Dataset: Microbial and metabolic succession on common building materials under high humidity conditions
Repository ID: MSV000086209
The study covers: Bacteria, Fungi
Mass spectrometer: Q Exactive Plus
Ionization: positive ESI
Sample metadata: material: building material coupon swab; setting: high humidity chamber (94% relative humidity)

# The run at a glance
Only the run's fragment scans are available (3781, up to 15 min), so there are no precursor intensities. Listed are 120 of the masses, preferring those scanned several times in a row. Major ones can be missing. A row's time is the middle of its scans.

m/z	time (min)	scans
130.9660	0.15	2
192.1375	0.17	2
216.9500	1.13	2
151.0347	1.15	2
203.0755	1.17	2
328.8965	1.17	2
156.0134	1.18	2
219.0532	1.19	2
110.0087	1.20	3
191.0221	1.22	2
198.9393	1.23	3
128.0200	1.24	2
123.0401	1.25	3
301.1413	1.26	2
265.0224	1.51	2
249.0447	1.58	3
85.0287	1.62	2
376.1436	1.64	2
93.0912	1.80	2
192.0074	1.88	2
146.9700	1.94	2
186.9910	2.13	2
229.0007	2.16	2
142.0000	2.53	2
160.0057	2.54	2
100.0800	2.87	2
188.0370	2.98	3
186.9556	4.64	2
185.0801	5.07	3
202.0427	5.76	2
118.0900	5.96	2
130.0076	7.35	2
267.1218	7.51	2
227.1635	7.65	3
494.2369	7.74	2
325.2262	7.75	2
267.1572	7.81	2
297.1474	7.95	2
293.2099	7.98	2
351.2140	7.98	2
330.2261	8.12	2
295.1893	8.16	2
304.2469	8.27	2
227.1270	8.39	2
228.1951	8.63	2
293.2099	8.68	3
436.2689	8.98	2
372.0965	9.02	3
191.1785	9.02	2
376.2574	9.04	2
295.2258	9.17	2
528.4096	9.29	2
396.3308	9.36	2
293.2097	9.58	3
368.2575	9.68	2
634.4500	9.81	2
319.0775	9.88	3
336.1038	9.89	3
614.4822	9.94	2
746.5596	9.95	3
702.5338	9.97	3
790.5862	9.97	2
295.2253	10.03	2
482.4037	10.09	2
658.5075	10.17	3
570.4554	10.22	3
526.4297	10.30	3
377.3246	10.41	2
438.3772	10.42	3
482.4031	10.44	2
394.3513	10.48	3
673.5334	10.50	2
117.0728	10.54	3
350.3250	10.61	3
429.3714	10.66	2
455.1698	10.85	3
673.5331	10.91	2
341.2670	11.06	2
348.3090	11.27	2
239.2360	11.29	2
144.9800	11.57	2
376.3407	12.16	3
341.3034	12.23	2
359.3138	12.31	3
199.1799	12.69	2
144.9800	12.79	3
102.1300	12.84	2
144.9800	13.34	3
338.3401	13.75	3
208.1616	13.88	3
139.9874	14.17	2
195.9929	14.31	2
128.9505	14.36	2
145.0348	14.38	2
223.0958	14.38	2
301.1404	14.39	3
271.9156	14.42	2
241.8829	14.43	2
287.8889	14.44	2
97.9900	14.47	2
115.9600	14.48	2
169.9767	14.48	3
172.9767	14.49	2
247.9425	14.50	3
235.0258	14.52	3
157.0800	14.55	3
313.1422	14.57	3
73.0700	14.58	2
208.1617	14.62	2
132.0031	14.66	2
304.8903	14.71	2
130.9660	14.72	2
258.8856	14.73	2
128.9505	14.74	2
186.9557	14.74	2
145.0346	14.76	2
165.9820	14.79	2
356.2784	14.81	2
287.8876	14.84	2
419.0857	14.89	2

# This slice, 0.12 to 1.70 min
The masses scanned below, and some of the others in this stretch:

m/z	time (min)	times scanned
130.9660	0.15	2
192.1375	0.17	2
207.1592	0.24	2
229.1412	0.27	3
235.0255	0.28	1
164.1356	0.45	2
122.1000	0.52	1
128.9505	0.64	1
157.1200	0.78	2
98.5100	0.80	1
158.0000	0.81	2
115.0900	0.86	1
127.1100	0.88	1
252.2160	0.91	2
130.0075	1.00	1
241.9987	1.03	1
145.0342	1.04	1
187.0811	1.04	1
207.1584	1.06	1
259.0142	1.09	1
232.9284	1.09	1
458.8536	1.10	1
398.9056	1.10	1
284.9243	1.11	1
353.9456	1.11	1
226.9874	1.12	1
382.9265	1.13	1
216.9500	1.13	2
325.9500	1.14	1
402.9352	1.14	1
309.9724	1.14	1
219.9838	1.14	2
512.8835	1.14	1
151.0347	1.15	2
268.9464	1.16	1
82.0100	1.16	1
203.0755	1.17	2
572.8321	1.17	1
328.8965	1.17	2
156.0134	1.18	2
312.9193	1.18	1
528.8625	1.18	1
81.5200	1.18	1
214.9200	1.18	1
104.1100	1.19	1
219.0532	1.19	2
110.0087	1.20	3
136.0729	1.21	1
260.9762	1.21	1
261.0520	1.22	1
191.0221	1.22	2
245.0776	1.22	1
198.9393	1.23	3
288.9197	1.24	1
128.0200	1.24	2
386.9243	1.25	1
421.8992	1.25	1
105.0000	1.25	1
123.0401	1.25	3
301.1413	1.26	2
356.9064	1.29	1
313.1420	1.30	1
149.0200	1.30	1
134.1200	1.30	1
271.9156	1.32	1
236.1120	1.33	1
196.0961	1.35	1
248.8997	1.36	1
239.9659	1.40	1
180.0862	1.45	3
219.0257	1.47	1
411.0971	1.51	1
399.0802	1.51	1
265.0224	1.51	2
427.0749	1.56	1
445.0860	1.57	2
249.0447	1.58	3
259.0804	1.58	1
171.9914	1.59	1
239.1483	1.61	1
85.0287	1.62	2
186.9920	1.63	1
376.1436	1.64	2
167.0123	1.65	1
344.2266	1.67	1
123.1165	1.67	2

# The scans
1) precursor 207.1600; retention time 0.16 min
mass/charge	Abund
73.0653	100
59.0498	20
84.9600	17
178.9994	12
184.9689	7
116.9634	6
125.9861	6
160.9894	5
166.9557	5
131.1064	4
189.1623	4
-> Small ions: 73.0653 C4H9O+, 59.0498 C3H7O+.

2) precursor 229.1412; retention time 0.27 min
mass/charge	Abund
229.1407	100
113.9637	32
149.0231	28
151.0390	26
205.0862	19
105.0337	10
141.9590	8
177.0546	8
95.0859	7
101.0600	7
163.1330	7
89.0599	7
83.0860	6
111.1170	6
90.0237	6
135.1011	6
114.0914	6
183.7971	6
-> Tentative composition C10H22NaO4+. This ion alone may not settle the call.

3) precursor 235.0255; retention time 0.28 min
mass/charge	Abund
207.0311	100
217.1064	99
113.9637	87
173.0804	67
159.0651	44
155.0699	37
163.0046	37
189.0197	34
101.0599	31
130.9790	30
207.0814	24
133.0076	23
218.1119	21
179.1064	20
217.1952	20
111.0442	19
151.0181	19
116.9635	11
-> Reads as iron adduct ion (FeC7H15O5+). Estimated probability 0.90.

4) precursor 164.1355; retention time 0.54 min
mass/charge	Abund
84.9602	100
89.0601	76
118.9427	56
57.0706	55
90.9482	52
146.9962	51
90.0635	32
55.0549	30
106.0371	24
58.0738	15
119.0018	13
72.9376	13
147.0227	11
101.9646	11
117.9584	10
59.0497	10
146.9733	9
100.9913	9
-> Unassigned.

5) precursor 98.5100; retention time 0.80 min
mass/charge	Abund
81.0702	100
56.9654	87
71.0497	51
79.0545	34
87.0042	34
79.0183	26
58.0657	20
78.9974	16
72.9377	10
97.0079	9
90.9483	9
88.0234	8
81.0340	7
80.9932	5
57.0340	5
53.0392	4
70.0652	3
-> No annotation.

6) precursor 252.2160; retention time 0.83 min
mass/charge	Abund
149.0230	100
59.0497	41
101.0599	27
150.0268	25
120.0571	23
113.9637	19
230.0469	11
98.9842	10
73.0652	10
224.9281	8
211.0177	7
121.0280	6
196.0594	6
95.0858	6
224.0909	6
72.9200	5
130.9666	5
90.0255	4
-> No annotation.

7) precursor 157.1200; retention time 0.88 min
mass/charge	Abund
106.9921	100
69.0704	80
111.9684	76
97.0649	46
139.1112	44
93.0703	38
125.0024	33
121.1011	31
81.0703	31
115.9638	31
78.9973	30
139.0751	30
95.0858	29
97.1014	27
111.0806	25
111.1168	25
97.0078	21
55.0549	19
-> Composition C9H17O2+; not identified further. Estimated probability 0.92.
Peak formulas, by exact mass:
- 55.0549 C4H7+ (loss of C5H10O2)
- 69.0704 C5H9+ (loss of C4H8O2)
- 81.0703 C6H9+ (loss of C3H8O2)
- 93.0703 C7H9+
- 95.0858 C7H11+ (loss of C2H6O2)
- 97.0649 C6H9O+ (loss of C3H8O)
- 97.1014 C7H13+ (loss of C2H4O2)
- 111.0806 C7H11O+ (loss of C2H6O)
- 111.1168 C8H15+ (loss of CH2O2)
- 121.1011 C9H13+ (loss of 2 H2O)
- 139.1112 C9H15O+ (loss of H2O)

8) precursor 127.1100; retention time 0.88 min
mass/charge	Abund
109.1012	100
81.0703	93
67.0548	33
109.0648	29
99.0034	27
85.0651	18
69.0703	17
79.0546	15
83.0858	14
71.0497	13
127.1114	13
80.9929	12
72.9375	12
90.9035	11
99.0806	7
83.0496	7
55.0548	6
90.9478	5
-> Ion C8H15O+, likely [M+H]+ of C8H14O; structure open. Estimated probability 0.76.
Peak formulas, by exact mass:
- 55.0548 C4H7+ (loss of C4H8O)
- 67.0548 C5H7+ (loss of C3H8O)
- 69.0703 C5H9+ (loss of C3H6O)
- 71.0497 C4H7O+ (loss of C4H8)
- 79.0546 C6H7+
- 81.0703 C6H9+ (loss of C2H6O)
- 83.0496 C5H7O+ (loss of C3H8)
- 83.0858 C6H11+ (loss of C2H4O)
- 85.0651 C5H9O+ (loss of C3H6)
- 99.0806 C6H11O+ (loss of C2H4)
- 109.1012 C8H13+ (loss of H2O)
- 127.1114 C8H15O+ precursor

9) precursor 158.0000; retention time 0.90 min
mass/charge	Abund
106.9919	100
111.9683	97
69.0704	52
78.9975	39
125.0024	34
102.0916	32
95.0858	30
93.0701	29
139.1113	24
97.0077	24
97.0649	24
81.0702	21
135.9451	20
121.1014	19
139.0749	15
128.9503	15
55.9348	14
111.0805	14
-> Unknown.

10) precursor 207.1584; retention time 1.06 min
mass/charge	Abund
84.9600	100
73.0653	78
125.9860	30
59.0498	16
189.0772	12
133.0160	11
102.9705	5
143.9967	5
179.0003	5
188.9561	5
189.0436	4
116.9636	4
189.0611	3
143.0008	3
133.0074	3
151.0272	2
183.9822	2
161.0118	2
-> Ion C10H23O4+, likely [M+H]+ of C10H22O4; structure open. Much of the strong signal is not assigned to this ion.

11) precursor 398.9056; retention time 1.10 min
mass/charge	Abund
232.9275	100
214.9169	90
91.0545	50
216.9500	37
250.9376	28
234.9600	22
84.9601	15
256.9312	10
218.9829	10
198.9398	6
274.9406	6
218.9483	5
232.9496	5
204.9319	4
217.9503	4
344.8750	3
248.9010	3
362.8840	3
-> Reads as inorganic or metal-containing ion. Estimated probability 0.80.

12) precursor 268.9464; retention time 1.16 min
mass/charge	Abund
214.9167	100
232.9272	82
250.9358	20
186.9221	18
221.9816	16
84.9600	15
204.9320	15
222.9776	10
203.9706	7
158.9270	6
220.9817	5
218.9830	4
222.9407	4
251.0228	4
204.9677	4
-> Reads as inorganic or metal-containing ion. Estimated probability 0.80.

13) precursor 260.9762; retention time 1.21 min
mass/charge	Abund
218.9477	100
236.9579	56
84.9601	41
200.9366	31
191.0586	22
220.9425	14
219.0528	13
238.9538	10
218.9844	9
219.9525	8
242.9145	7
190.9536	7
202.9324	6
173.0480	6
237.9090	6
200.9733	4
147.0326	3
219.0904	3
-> Reads as inorganic or metal-containing ion. Estimated probability 0.80.

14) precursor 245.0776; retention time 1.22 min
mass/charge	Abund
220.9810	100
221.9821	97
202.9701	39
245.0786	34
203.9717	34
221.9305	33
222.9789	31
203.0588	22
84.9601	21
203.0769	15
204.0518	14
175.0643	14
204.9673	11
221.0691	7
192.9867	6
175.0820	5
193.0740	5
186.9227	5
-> Tentative composition C12H14NaO4+. This ion alone may not settle the call. Much of the strong signal is not assigned to this ion.

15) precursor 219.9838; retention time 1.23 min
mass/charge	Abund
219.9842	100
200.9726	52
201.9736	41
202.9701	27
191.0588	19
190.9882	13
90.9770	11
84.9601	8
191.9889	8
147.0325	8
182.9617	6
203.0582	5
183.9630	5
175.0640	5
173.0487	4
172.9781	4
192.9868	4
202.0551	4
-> Reads as iron adduct ion (FeC6H12O3S+). Estimated probability 0.62.

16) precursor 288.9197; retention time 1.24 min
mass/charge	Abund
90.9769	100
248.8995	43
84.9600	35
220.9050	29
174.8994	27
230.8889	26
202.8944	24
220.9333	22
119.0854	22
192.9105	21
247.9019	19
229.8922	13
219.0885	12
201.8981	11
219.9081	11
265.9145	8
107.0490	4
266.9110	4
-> Reads as inorganic or metal-containing ion. Estimated probability 0.80.

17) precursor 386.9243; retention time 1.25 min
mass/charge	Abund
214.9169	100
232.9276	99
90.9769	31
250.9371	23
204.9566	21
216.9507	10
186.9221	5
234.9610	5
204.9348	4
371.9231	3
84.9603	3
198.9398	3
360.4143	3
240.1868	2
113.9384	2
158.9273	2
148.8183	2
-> Reads as inorganic or metal-containing ion. Estimated probability 0.80.

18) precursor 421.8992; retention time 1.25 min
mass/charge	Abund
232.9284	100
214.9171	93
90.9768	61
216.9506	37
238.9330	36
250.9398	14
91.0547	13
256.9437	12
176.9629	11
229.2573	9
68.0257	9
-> Reads as inorganic or metal-containing ion. Estimated probability 0.65.

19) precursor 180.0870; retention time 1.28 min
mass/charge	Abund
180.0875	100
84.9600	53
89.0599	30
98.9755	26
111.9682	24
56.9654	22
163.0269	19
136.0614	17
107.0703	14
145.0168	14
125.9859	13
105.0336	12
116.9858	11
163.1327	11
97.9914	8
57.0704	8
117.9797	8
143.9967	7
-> Composition C6H14NO5+; not identified further. This scan alone may not settle the call. Much of the strong signal is not assigned to this ion.

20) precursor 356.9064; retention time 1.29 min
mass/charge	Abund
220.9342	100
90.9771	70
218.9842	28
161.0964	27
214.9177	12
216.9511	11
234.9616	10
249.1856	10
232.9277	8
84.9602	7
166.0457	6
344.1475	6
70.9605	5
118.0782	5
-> Reads as inorganic or metal-containing ion. Estimated probability 0.80.

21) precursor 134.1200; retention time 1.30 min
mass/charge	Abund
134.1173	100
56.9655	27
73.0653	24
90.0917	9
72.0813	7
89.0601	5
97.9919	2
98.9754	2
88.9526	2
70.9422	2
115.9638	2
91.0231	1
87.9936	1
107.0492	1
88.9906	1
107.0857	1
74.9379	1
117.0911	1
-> Ion C6H16NO2+, likely [M+H]+ of C6H15NO2; structure open. Estimated probability 0.91.
Peak formulas, by exact mass:
- 72.0813 C4H10N+ (loss of C2H6O2)
- 73.0653 C4H9O+ (loss of C2H7NO)
- 89.0601 C4H9O2+ (loss of C2H7N)
- 90.0917 C4H12NO+ (loss of C2H4O)
- 134.1173 C6H16NO2+ precursor

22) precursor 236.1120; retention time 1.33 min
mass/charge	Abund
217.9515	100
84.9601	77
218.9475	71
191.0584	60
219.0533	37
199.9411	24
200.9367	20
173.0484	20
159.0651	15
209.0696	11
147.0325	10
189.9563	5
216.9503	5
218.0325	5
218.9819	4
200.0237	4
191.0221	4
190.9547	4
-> Ion C9H18NO6+, likely [M+NH4]+ of C9H14O6; structure open. Much of the strong signal is not assigned to this ion.

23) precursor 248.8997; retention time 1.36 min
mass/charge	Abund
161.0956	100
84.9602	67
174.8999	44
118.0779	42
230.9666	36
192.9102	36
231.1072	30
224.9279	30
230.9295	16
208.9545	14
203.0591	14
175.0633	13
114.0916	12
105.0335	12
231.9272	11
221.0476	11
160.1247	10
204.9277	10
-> Reads as inorganic or metal-containing ion. Estimated probability 0.80.

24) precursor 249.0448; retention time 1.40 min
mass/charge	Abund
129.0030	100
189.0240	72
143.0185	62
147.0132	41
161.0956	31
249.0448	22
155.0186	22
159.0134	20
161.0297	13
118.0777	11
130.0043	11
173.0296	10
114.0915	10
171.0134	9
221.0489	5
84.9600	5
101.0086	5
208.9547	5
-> Mass differences fit C2H4O2 to 189.0240.

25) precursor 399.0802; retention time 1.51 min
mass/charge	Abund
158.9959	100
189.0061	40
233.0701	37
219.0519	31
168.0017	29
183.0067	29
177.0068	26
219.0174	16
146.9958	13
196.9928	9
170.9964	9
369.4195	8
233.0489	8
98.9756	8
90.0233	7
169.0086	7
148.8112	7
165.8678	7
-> Mass differences fit C6H12O6 to 219.0174.

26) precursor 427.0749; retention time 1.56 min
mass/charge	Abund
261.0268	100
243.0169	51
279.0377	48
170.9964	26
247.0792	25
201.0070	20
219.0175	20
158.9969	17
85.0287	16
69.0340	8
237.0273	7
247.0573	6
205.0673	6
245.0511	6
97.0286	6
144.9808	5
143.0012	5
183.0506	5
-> Reads as metal adduct ion. Estimated probability 0.58.

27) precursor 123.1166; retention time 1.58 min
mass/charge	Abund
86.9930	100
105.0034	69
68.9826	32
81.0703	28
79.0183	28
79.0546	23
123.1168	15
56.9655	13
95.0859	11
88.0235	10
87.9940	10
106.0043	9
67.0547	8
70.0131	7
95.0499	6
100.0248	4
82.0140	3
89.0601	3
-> Tentative composition C9H15+. Possibly formed in the source. Much of the strong signal is not assigned to this ion.

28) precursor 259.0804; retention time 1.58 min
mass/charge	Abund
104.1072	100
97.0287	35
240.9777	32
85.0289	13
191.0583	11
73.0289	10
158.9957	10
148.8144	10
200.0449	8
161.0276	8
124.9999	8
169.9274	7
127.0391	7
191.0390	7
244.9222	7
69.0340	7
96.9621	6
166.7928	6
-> Composition C11H15O7+; not identified further. This scan alone may not settle the call. Much of the strong signal is not assigned to this ion.

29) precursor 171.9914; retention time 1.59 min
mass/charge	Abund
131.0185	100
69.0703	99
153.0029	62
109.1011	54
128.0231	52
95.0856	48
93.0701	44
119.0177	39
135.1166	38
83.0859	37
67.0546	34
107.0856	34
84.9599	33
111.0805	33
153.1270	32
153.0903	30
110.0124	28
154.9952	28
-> Unknown.

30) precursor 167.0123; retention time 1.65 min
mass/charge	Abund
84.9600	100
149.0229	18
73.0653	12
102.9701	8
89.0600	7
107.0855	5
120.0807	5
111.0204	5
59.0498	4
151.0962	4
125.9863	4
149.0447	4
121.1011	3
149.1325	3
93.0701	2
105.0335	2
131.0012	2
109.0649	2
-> Unassigned.

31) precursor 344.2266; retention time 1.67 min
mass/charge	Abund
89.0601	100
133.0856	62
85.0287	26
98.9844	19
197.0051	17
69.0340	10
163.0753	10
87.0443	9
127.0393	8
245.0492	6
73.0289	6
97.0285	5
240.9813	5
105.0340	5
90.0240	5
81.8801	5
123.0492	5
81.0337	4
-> Likely heptaethylene glycol, OCCOCCOCCOCCOCCOCCOCCO (C14H30O8, [M+NH4]+). Estimated probability 0.81. Class: Organooxygen compounds.
Peak formulas, by exact mass:
- 69.0340 C4H5O+
- 73.0289 C3H5O2+
- 81.0337 C5H5O+
- 85.0287 C4H5O2+
- 87.0443 C4H7O2+
- 89.0601 C4H9O2+
- 97.0285 C5H5O2+
- 105.0340 C7H5O+
- 127.0393 C6H7O3+
- 133.0856 C6H13O3+
- 163.0753 C10H11O2+
Structure candidates for C14H30O8 [M+NH4]+, most likely first:
- heptaethylene glycol, OCCOCCOCCOCCOCCOCCOCCO (81%)
- not listed (19%)

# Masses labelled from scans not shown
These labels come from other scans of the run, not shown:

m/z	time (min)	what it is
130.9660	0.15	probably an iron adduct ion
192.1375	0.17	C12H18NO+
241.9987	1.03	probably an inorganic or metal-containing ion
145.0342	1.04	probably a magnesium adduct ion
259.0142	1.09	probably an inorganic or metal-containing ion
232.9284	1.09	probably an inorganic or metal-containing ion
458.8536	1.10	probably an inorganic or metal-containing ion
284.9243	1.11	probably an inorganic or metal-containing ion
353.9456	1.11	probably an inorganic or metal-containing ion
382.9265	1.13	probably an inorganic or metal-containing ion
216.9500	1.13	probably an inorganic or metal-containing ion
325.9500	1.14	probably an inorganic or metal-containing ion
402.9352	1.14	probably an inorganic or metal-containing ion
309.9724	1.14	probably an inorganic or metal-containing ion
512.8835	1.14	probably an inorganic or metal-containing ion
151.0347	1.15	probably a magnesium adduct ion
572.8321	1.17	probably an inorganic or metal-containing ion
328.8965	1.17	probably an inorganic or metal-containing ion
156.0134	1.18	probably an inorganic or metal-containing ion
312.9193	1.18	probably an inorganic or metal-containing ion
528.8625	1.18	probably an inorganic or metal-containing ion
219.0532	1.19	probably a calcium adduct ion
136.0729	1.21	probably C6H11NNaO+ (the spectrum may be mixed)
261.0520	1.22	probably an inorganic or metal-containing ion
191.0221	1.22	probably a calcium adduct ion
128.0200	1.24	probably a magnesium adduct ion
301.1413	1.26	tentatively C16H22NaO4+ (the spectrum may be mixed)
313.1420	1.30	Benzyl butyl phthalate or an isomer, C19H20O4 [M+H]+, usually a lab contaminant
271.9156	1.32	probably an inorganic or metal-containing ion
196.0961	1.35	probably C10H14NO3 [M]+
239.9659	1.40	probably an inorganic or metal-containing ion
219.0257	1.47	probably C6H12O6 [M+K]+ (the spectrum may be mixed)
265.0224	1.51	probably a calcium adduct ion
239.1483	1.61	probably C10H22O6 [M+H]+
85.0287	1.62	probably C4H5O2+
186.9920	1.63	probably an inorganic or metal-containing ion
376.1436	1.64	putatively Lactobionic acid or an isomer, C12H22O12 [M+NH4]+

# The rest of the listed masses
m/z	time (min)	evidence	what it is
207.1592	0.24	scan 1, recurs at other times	unknown (perhaps background, or a peak's tail)
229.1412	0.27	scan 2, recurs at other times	tentatively C10H22NaO4+ (perhaps background, or a peak's tail)
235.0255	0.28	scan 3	probably an iron adduct ion
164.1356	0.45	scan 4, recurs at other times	unknown (perhaps background, or a peak's tail)
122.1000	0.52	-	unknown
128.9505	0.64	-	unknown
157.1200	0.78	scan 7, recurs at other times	C9H17O2+ (perhaps background, or a peak's tail)
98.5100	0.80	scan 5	unknown
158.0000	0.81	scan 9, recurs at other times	unknown (perhaps background, or a peak's tail)
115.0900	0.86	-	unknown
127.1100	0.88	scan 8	probably C8H14O [M+H]+
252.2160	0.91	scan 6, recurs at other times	unknown (perhaps background, or a peak's tail)
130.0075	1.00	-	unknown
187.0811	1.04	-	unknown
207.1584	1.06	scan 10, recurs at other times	probably C10H22O4 [M+H]+ (the spectrum may be mixed) (perhaps background, or a peak's tail)
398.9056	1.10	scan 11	probably an inorganic or metal-containing ion
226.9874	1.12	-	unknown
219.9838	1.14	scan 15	probably an iron adduct ion
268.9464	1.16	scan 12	probably an inorganic or metal-containing ion
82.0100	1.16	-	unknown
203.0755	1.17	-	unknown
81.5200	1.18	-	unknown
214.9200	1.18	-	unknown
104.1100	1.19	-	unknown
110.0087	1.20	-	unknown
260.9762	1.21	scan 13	probably an inorganic or metal-containing ion
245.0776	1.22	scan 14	tentatively C12H14NaO4+ (the spectrum may be mixed)
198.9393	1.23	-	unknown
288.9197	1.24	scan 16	probably an inorganic or metal-containing ion
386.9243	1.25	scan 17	probably an inorganic or metal-containing ion
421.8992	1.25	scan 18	probably an inorganic or metal-containing ion
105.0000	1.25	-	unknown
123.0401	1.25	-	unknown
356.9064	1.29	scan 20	probably an inorganic or metal-containing ion
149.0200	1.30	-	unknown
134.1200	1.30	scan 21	probably C6H15NO2 [M+H]+
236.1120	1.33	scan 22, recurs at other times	probably C9H14O6 [M+NH4]+ (the spectrum may be mixed) (perhaps background, or a peak's tail)
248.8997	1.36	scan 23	probably an inorganic or metal-containing ion
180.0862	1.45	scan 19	probably C6H14NO5+ (the spectrum may be mixed)
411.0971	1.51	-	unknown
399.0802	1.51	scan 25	unknown
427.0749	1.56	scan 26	probably a metal adduct ion
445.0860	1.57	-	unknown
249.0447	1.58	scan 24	unknown
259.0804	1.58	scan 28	probably C11H15O7+ (the spectrum may be mixed)
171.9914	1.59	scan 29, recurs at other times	unknown (perhaps background, or a peak's tail)
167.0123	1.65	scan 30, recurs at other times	unknown (perhaps background, or a peak's tail)
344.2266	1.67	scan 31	likely heptaethylene glycol, C14H30O8 [M+NH4]+, usually a lab contaminant
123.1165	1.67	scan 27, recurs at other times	tentatively C9H15+ (the spectrum may be mixed) (perhaps background, or a peak's tail)